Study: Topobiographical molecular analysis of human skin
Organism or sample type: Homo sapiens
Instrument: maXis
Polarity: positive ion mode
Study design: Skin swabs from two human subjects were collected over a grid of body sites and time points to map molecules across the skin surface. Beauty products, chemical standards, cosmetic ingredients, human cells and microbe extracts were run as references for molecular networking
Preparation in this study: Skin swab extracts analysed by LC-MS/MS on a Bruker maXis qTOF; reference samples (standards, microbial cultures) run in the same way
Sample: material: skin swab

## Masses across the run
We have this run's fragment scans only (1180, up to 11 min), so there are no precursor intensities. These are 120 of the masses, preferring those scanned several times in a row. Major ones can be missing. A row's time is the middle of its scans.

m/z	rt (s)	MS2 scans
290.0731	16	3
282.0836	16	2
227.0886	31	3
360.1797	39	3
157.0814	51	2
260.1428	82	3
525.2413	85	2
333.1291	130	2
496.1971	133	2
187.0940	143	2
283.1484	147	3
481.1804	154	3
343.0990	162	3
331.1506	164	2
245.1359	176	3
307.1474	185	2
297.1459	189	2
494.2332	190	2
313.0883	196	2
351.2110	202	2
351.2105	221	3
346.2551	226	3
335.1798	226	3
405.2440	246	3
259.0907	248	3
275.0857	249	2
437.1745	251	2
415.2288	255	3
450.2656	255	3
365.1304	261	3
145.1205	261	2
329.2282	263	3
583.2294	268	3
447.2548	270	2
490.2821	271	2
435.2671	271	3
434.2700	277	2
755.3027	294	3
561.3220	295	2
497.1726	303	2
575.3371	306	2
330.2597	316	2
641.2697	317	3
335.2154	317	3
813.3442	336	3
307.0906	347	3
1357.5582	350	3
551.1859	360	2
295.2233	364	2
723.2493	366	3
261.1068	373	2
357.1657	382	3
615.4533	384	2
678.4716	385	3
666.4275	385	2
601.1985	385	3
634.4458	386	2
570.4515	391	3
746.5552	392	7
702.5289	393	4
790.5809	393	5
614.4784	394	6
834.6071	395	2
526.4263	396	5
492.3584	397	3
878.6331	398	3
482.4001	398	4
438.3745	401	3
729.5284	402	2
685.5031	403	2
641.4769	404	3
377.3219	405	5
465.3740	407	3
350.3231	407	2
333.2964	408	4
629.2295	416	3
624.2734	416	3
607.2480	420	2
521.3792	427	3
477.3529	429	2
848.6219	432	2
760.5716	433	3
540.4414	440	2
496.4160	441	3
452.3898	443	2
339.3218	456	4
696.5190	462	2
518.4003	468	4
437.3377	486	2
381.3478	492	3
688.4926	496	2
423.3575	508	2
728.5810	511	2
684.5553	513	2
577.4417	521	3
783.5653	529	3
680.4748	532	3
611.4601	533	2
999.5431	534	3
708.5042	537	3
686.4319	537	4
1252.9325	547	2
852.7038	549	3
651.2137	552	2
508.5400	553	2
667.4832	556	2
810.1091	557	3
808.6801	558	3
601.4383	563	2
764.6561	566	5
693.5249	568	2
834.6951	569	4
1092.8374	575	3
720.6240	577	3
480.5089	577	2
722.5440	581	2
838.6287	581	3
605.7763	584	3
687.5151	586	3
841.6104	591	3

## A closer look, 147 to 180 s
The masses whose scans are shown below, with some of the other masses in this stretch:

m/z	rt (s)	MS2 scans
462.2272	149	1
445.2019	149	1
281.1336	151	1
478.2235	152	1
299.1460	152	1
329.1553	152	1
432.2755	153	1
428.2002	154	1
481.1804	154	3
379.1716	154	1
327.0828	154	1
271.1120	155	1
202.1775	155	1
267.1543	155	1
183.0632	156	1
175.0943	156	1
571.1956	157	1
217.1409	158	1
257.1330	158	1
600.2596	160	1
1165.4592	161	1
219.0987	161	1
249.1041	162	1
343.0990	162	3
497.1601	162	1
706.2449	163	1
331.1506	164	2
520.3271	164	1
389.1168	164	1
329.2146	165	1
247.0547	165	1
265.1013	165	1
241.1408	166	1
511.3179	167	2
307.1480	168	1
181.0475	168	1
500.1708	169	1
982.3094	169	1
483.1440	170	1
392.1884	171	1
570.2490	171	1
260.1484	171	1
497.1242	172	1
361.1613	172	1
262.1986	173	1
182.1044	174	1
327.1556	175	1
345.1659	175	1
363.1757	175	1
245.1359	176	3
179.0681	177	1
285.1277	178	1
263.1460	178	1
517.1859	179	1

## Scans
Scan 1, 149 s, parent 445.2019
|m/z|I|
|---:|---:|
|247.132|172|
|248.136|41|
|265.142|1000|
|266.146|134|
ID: [M+H]+ of C21H32O10; a weak lead is dihydrophaseic acid 4-O-glucoside, CC(C=CC1(O)C2(C)COC1(C)CC(OC1OC(CO)C(O)C(O)C1O)C2)=CC(=O)O or something close to it. (p = 0.69).
Peak assignments: 247.132: C15H19O3+ (C6H14O7 lost); 265.142: C15H21O4+ (C6H12O6 lost)

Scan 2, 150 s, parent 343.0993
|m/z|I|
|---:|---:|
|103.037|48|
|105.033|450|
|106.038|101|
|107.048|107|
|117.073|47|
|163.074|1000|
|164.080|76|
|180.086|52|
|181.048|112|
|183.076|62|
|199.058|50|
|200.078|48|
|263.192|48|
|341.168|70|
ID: Ion C15H19O9+, likely [M+H-H2O]+ of C15H20O10; structure open. This scan alone may not settle the call. (p = 0.70).
Peak assignments: 103.037: C4H7O3+; 105.033: C7H5O+; 107.048: C7H7O+; 163.074: C10H11O2+ (C5H8O7 lost); 181.048: C9H9O4+ (C6H10O5 lost); 199.058: C9H11O5+ (C6H8O4 lost)
Ranked candidates for C15H20O10 [M+H-H2O]+: COc1cc(C(=O)OCC2OC(O)C(O)C(O)C2O)cc(OC)c1O, p=0.26; Benzoic acid + 1O, 2MeO, O-Hex, COc1cc(C(=O)OC2OC(CO)C(O)C(O)C2O)cc(OC)c1O, p=0.05; not listed, p=0.69

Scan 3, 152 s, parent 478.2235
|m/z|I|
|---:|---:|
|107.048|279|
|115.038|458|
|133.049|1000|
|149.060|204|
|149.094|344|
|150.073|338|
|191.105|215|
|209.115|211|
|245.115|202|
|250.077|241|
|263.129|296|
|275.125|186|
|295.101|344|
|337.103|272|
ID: [M+NH4]+ of C21H32O11; probably CC(CCc1ccc(O)cc1)OC1OC(COC2OCC(O)(CO)C2O)C(O)C(O)C1O or a near isomer. (p = 0.84). Likely class: Fatty Acyls.
Peak assignments: 107.048: C7H7O+; 115.038: C5H7O3+; 133.049: C5H9O4+; 149.060: C9H9O2+; 149.094: C10H13O+; 191.105: C12H15O2+; 209.115: C12H17O3+; 245.115: C15H17O3+; 295.101: C11H19O9+ (C10H17NO2 lost)
Ranked candidates for C21H32O11 [M+NH4]+: CC(CCc1ccc(O)cc1)OC1OC(COC2OCC(O)(CO)C2O)C(O)C(O)C1O, p=0.39; CC(CCc1ccc(O)cc1)OC1OC(COC2OC(CO)C(O)C2O)C(O)C(O)C1O, p=0.04; CC(CCc1ccc(O)cc1)OC1OC(COC2OCC(O)C(O)C2O)C(O)C(O)C1O, p=0.03; not listed, p=0.54

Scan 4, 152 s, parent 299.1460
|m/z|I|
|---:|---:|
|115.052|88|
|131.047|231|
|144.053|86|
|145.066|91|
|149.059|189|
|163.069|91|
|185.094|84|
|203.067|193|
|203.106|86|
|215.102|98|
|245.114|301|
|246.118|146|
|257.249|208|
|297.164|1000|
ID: Ion formula probably C15H23O6+. This scan alone may not settle the call. Some main peaks are unassigned, so the spectrum may be mixed.

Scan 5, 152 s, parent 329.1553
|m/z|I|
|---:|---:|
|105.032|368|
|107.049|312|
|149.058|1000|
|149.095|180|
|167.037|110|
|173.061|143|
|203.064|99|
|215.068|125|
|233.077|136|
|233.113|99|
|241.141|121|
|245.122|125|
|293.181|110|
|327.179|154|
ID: Ion C16H25O7+, likely [M+H]+ of C16H24O7; structure open. This scan alone may not settle the call. (p = 0.70).
Peak assignments: 105.032: C7H5O+; 107.049: C7H7O+; 149.058: C9H9O2+ (C7H16O5 lost); 149.095: C10H13O+ (C6H12O6 lost); 215.068: C13H11O3+; 233.113: C14H17O3+; 241.141: C13H21O4+ (C3H4O3 lost)
Ranked candidates for C16H24O7 [M+H]+: CC(O)CCc1ccc(OC2OC(CO)C(O)C(O)C2O)cc1, p=0.10; not listed, p=0.90

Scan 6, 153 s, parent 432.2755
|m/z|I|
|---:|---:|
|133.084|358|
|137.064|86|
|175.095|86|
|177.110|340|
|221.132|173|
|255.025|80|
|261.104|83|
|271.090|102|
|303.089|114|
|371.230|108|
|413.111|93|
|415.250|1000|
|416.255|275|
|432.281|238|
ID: Tentatively Nonaethylene glycol, OCCOCCOCCOCCOCCOCCOCCOCCOCCO (C18H38O10, [M+NH4]+). This scan alone may not settle the call. (p = 0.60).
Peak assignments: 133.084: C6H13O3+; 175.095: C8H15O4+; 177.110: C8H17O4+; 221.132: C17H17+; 415.250: C18H39O10+ (NH3 lost); 432.281: C18H42NO10+ (precursor)
Ranked candidates for C18H38O10 [M+NH4]+: Nonaethylene glycol, OCCOCCOCCOCCOCCOCCOCCOCCOCCO, p=0.60; not listed, p=0.40

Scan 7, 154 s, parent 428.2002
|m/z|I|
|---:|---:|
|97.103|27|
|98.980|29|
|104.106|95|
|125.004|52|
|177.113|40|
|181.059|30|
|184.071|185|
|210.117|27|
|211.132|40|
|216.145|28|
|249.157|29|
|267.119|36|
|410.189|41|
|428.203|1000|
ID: A weak lead: LPC 9:1;O2, C17H34NO9P, [M+H]+. This scan alone may not settle the call. (p = 0.69).
Peak assignments: 104.106: C5H14NO+; 177.113: C8H17O4+; 184.071: C5H15NO4P+; 211.132: C12H19O3+; 267.119: C14H19O5+; 410.189: C17H33NO8P+ (H2O lost); 428.203: C17H35NO9P+ (precursor)

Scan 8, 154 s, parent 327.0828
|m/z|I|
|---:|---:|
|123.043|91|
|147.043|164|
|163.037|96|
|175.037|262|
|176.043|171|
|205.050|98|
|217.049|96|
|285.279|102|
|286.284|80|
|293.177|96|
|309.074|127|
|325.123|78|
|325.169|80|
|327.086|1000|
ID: Ion formula probably C18H15O6+. This scan alone may not settle the call.

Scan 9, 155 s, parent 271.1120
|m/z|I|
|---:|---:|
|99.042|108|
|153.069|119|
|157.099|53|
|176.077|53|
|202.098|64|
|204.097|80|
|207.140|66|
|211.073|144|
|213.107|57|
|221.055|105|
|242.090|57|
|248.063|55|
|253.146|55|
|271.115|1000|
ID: Ion formula probably C11H20NaO6+. Another ion of the same compound would help confirm this.

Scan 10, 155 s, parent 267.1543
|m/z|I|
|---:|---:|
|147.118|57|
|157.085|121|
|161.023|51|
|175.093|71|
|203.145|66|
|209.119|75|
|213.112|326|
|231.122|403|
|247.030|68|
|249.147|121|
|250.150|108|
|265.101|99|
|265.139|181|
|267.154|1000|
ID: Ion formula probably C13H24NaO4+. This scan alone may not settle the call.

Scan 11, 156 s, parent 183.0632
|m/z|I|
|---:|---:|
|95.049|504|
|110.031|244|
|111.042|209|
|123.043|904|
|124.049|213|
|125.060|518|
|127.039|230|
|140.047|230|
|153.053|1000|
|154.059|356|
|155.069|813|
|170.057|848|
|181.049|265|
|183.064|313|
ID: Ion formula probably C9H11O4+. This scan alone may not settle the call. (p = 0.77).
Peak assignments: 95.049: C6H7O+ (C3H4O3 lost); 111.042: C6H7O2+ (C3H4O2 lost); 123.043: C7H7O2+ (C2H4O2 lost); 125.060: C7H9O2+ (C2H2O2 lost); 127.039: C6H7O3+ (C3H4O lost); 153.053: C8H9O3+ (CH2O lost); 155.069: C8H11O3+ (CO lost); 183.064: C9H11O4+ (precursor)
Ranked candidates for C9H10O4 [M+H]+: Syringaldehyde, COc1cc(C=O)cc(OC)c1O, p=0.32; not listed, p=0.68

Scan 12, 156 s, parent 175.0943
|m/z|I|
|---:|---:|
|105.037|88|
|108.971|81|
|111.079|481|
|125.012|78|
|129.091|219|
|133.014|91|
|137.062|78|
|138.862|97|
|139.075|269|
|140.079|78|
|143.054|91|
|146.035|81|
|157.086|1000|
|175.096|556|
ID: Tentatively Suberic acid, O=C(O)CCCCCCC(=O)O (C8H14O4, [M+H]+). This scan alone may not settle the call. (p = 0.53).
Peak assignments: 111.079: C7H11O+ (CH2O2 + H2O lost); 129.091: C7H13O2+ (CH2O2 lost); 139.075: C8H11O2+ (2 H2O lost); 157.086: C8H13O3+ (H2O lost); 175.096: C8H15O4+ (precursor)
Ranked candidates for C8H14O4 [M+H]+: Suberic acid, O=C(O)CCCCCCC(=O)O, p=0.53; not listed, p=0.47

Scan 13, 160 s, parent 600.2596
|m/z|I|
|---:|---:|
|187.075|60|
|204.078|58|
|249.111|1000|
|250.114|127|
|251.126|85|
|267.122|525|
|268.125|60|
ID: [M+NH4]+ of C28H38O13; a weak lead is Lyoniresinol 9'-glucoside, COc1cc(C2c3c(cc(OC)c(O)c3OC)CC(CO)C2COC2OC(CO)C(O)C(O)C2O)cc(OC)c1O or something close to it. (p = 0.56).
Peak assignments: 187.075: C12H11O2+; 204.078: C15H10N+; 249.111: C14H17O4+; 251.126: C14H19O4+; 267.122: C14H19O5+

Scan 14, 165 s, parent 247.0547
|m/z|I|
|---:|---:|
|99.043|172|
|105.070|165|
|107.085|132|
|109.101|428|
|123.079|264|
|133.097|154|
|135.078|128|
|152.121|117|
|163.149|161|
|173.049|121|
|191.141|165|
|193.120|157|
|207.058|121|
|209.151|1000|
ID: Composition C11H12NaO5+; not identified further. Another ion of the same compound would help confirm this. Some main peaks are unassigned, so the spectrum may be mixed.

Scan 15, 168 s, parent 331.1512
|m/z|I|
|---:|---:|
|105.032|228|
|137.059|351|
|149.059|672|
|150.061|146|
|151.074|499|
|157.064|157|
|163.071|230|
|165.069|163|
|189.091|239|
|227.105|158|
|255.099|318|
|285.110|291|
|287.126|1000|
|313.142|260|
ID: Ion C19H23O5+, likely [M+H]+ of C19H22O5; structure open. (p = 0.82).
Peak assignments: 105.032: C7H5O+; 137.059: C8H9O2+ (C11H14O3 lost); 149.059: C9H9O2+ (C10H14O3 lost); 151.074: C9H11O2+ (C10H12O3 lost); 157.064: C11H9O+ (C8H14O4 lost); 165.069: C13H9+ (C6H14O5 lost); 189.091: C12H13O2+ (C7H10O3 lost); 227.105: C15H15O2+ (C4H8O3 lost); 255.099: C16H15O3+ (C3H8O2 lost); 285.110: C17H17O4+ (C2H6O lost); 287.126: C17H19O4+ (C2H4O lost); 313.142: C19H21O4+ (H2O lost)

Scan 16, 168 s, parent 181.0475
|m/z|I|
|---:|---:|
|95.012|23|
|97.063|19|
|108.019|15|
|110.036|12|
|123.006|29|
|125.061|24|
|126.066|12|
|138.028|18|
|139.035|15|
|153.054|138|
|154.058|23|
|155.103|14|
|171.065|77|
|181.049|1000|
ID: Ion C9H9O4+, likely [M+H]+ of C9H8O4; structure open. This scan alone may not settle the call. (p = 0.74).
Peak assignments: 95.012: C5H3O2+ (C4H6O2 lost); 97.063: C6H9O+ (C3O3 lost); 153.054: C8H9O3+ (CO lost); 181.049: C9H9O4+ (precursor)
Ranked candidates for C9H8O4 [M+H]+: COc1cc(C=O)cc2c1OCO2, p=0.21; 5-hydroxy-7-methoxy-3H-1-benzofuran-2-one, COc1cc(O)cc2c1OC(=O)C2, p=0.03; not listed, p=0.76

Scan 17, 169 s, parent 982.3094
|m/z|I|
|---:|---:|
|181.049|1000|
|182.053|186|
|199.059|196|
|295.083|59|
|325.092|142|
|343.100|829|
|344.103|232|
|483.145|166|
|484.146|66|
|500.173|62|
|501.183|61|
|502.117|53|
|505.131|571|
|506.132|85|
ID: Ion formula probably C44H56NO24+. Another ion of the same compound would help confirm this. (p = 0.69).
Peak assignments: 181.049: C9H9O4+; 199.059: C9H11O5+; 325.092: C15H17O8+; 343.100: C15H19O9+

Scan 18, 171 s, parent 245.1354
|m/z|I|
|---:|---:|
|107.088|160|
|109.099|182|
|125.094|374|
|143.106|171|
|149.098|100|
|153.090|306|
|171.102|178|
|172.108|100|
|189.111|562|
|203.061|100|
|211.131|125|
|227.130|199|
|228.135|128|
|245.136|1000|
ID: Ion formula probably C12H21O5+. This scan alone may not settle the call.

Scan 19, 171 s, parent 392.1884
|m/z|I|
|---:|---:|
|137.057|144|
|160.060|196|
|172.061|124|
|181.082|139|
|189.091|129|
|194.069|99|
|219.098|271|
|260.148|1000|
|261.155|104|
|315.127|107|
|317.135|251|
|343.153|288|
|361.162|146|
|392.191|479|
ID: Ion C18H26N5O5+, likely [M+H]+ of C18H25N5O5; structure open. This scan alone may not settle the call. (p = 0.77).
Peak assignments: 181.082: C5H13N2O5+; 189.091: C12H13O2+; 194.069: C12H8N3+; 392.191: C18H26N5O5+ (precursor)
Ranked candidates for C18H25N5O5 [M+H]+: CCCCCC(O)c1cnc2c3ncn(C4OC(CO)C(O)C4O)c3ncn12 (in silico), p=0.14; CCCCCC(O)C#Cc1nc(N)c2ncn(C3OC(CO)C(O)C3O)c2n1, p=0.08; not listed, p=0.78

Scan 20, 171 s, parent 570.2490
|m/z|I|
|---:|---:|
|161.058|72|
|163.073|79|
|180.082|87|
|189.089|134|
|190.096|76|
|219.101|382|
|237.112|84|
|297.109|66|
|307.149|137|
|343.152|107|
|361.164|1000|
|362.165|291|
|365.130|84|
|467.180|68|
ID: Ion formula probably C27H40NO12+. This scan alone may not settle the call. (p = 0.79).
Peak assignments: 161.058: C10H9O2+; 163.073: C10H11O2+; 180.082: C13H10N+; 189.089: C12H13O2+; 219.101: C13H15O3+; 237.112: C13H17O4+; 297.109: C18H17O4+; 343.152: C20H23O5+

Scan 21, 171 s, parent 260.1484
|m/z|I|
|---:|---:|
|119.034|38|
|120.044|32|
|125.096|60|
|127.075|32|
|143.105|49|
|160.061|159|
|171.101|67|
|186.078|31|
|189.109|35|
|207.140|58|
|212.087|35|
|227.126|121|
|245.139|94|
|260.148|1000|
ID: Ion formula probably C13H18N5O+. This scan alone may not settle the call.

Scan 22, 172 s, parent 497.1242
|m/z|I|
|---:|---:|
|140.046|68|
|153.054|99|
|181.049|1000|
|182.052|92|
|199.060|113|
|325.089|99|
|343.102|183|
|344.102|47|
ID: Ion C22H25O13+, likely [M+H]+ of C22H24O13; structure open. (p = 0.96).
Peak assignments: 153.054: C8H9O3+; 181.049: C9H9O4+; 199.060: C9H11O5+; 325.089: C15H17O8+ (C7H8O5 lost); 343.102: C15H19O9+ (C7H6O4 lost)
Ranked candidates for C22H24O13 [M+H]+: COc1cc(C(=O)OCC2OC(Oc3ccc(O)c(C(=O)O)c3)C(O)C(O)C2O)cc(OC)c1O, p=0.24; not listed, p=0.76

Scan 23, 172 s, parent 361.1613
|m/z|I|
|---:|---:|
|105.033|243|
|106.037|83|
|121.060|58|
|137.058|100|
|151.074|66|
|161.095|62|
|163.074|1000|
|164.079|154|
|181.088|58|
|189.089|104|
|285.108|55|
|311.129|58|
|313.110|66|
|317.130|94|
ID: Ion formula probably C20H25O6+. (p = 0.59).
Peak assignments: 105.033: C7H5O+; 137.058: C8H9O2+; 151.074: C9H11O2+; 161.095: C11H13O+; 163.074: C10H11O2+ (C10H14O4 lost); 189.089: C12H13O2+ (C8H12O4 lost); 285.108: C17H17O4+ (C3H8O2 lost); 311.129: C19H19O4+

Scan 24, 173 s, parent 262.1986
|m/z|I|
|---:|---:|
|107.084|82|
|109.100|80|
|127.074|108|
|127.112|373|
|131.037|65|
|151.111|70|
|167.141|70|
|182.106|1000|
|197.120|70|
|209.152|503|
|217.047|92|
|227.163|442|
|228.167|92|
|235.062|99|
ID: Ion C13H28NO4+, likely [M+NH4]+ of C13H24O4; structure open. This scan alone may not settle the call. (p = 0.77).
Peak assignments: 107.084: C8H11+; 109.100: C8H13+; 127.074: C7H11O2+; 127.112: C8H15O+ (C5H13NO3 lost); 151.111: C10H15O+; 167.141: C11H19O+; 209.152: C13H21O2+ (2 H2O + NH3 lost); 227.163: C13H23O3+ (H2O + NH3 lost)

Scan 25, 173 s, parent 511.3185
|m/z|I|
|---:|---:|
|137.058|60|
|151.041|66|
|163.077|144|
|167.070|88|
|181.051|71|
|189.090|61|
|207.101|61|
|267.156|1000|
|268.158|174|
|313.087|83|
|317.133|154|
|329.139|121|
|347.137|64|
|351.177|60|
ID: Ion formula probably C26H48NaO8+. This scan alone may not settle the call. (p = 0.83).
Peak assignments: 167.070: C9H11O3+; 189.090: C12H13O2+; 207.101: C12H15O3+; 313.087: C12H18NaO8+ (C14H30 lost); 351.177: C17H28NaO6+ (C9H20O2 lost)

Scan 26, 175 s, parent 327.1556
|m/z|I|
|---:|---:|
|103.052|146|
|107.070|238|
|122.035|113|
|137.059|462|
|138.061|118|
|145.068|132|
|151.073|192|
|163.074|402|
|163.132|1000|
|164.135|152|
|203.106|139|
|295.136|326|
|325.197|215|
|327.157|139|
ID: Composition C20H23O4+; not identified further.

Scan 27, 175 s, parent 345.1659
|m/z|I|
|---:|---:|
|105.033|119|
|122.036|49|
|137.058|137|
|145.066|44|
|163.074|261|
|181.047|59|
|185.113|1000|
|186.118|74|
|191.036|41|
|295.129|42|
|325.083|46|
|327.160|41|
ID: Composition C20H25O5+; not identified further. Some main peaks are unassigned, so the spectrum may be mixed.

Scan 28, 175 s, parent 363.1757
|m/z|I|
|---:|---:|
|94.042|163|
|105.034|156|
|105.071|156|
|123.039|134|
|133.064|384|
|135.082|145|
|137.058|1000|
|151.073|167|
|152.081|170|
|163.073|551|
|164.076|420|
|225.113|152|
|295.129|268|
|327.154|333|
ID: [M+H]+ of C20H26O6; probably Secoisolariciresinol, COc1cc(CC(CO)C(CO)Cc2ccc(O)c(OC)c2)ccc1O or a near isomer. This scan alone may not settle the call. (p = 0.74).
Peak assignments: 105.034: C7H5O+; 105.071: C8H9+; 133.064: C9H9O+; 137.058: C8H9O2+; 151.073: C9H11O2+; 163.073: C10H11O2+; 225.113: C12H17O4+ (C8H10O2 lost); 295.129: C19H19O3+; 327.154: C20H23O4+ (2 H2O lost)
Ranked candidates for C20H26O6 [M+H]+: Secoisolariciresinol, COc1cc(CC(CO)C(CO)Cc2ccc(O)c(OC)c2)ccc1O, p=0.27; Tetrahydrodehydrodiconiferyl alcohol, COc1cc(CC(CO)c2cc(CCCO)cc(OC)c2O)ccc1O, p=0.09; COc1cc(CC(CO)C(CO)Cc2ccc(O)c(CO)c2)ccc1O, p=0.09; not listed, p=0.55

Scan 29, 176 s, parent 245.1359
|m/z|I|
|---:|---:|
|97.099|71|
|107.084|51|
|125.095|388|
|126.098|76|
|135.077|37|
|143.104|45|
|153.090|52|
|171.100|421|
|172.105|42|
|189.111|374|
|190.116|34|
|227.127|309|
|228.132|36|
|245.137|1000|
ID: Composition C12H21O5+; not identified further. (p = 0.96).
Peak assignments: 97.099: C7H13+ (C5H8O5 lost); 107.084: C8H11+ (C4H10O5 lost); 125.095: C8H13O+ (C4H8O4 lost); 143.104: C8H15O2+ (C4H6O3 lost); 153.090: C9H13O2+ (C3H8O3 lost); 171.100: C9H15O3+ (C3H6O2 lost); 189.111: C9H17O4+ (C3H4O lost); 227.127: C12H19O4+ (H2O lost)

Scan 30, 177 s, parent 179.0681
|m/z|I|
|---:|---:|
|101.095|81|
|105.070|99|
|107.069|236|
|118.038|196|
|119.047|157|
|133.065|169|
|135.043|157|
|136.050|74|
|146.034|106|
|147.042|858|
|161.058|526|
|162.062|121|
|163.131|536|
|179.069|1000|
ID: Ion C10H11O3+, likely [M+H]+ of C10H10O3; structure open. (p = 0.72).
Peak assignments: 105.070: C8H9+ (C2H2O3 lost); 119.047: C8H7O+ (C2H4O2 lost); 133.065: C9H9O+ (CH2O2 lost); 135.043: C8H7O2+ (C2H4O lost); 147.042: C9H7O2+ (CH4O lost); 161.058: C10H9O2+ (H2O lost); 179.069: C10H11O3+ (precursor)
Ranked candidates for C10H10O3 [M+H]+: Coniferyl aldehyde, COc1cc(C=CC=O)ccc1O, p=0.14; 3-(3-hydroxy-4-methoxyphenyl)prop-2-enal, COc1ccc(C=CC=O)cc1O, p=0.12; 3-(2-hydroxy-3-methoxyphenyl)prop-2-enal, COc1cccc(C=CC=O)c1O, p=0.06; not listed, p=0.68

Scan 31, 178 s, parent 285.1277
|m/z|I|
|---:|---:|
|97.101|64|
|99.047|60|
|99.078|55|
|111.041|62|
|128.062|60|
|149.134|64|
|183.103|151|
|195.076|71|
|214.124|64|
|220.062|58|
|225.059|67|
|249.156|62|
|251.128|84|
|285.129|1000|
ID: Ion formula probably C12H22NaO6+. Another ion of the same compound would help confirm this.

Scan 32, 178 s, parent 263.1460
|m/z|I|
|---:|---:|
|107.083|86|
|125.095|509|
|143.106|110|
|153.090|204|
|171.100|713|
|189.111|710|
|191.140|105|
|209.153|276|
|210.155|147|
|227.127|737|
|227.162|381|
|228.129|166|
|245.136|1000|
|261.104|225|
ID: Ion formula probably C12H23O6+. (p = 0.82).
Peak assignments: 107.083: C8H11+; 125.095: C8H13O+ (C4H10O5 lost); 143.106: C8H15O2+ (C4H8O4 lost); 153.090: C9H13O2+; 171.100: C9H15O3+ (C3H8O3 lost); 189.111: C9H17O4+ (C3H6O2 lost); 227.127: C12H19O4+ (2 H2O lost); 245.136: C12H21O5+ (H2O lost)

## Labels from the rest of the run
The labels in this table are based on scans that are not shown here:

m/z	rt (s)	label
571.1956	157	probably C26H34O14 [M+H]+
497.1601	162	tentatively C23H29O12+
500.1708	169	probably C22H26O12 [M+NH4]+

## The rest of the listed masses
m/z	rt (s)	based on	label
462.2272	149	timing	probably [M+NH4]+ of the molecule that gives 445.2019 (tentatively dihydrophaseic acid 4-O-glucoside or an isomer)
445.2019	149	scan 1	tentatively dihydrophaseic acid 4-O-glucoside or an isomer, C21H32O10 [M+H]+
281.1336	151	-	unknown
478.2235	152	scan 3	likely CC(CCc1ccc(O)cc1)OC1OC(COC2OCC(O)(CO)C2O)C(O)C(O)C1O or an isomer, C21H32O11 [M+NH4]+
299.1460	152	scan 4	tentatively C15H23O6+ (the spectrum may be mixed)
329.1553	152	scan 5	probably C16H24O7 [M+H]+
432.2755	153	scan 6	tentatively Nonaethylene glycol, C18H38O10 [M+NH4]+, usually a lab contaminant
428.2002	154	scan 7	tentatively LPC 9:1;O2, C17H34NO9P [M+H]+
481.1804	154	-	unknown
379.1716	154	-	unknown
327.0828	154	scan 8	tentatively C18H15O6+
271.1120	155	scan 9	tentatively C11H20NaO6+
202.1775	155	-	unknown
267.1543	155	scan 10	tentatively C13H24NaO4+
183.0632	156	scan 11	tentatively C9H11O4+
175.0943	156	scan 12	tentatively Suberic acid, C8H14O4 [M+H]+
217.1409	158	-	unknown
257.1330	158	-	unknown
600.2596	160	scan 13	tentatively Lyoniresinol 9'-glucoside or an isomer, C28H38O13 [M+NH4]+
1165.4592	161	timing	probably [2M+H]+ of the molecule that gives 600.2596 (tentatively Lyoniresinol 9'-glucoside or an isomer)
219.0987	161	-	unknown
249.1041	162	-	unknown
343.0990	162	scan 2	probably C15H20O10 [M+H-H2O]+
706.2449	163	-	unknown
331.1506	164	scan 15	probably C19H22O5 [M+H]+
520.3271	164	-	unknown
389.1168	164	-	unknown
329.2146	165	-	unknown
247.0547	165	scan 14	probably C11H12NaO5+ (the spectrum may be mixed)
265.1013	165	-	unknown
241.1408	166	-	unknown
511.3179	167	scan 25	tentatively C26H48NaO8+
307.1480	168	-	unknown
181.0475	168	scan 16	probably C9H8O4 [M+H]+
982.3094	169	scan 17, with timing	probably [2M+NH4]+ of the molecule that gives 500.1708 (C22H26O12)
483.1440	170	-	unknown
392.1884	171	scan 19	probably C18H25N5O5 [M+H]+
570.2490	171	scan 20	tentatively C27H40NO12+
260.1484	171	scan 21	tentatively C13H18N5O+
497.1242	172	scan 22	probably C22H24O13 [M+H]+
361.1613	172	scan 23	tentatively C20H25O6+
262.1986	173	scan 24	probably C13H24O4 [M+NH4]+
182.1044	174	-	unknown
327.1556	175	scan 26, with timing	probably [M+H-2H2O]+ of the molecule that gives 363.1757 (likely Secoisolariciresinol or an isomer)
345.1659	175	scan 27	probably C20H25O5+ (the spectrum may be mixed)
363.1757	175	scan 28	likely Secoisolariciresinol or an isomer, C20H26O6 [M+H]+
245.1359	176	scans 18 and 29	tentatively C12H21O5+
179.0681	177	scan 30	probably C10H10O3 [M+H]+
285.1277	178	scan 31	tentatively C12H22NaO6+
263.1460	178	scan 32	tentatively C12H23O6+
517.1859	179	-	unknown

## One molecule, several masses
- At 149 s, 2 masses probably come from one molecule, tentatively dihydrophaseic acid 4-O-glucoside or an isomer (C21H32O10): 445.2019 [M+H]+ and 462.2272 [M+NH4]+.
- At 160 s, 2 masses probably come from one molecule, tentatively Lyoniresinol 9'-glucoside or an isomer (C28H38O13): 600.2596 [M+NH4]+ and 1165.4592 [2M+H]+.
- At 169 s, 2 masses probably come from one molecule, C22H26O12: 500.1708 [M+NH4]+ and 982.3094 [2M+NH4]+.
- At 175 s, 2 masses probably come from one molecule, likely Secoisolariciresinol or an isomer (C20H26O6): 363.1757 [M+H]+ and 327.1556 [M+H-2H2O]+.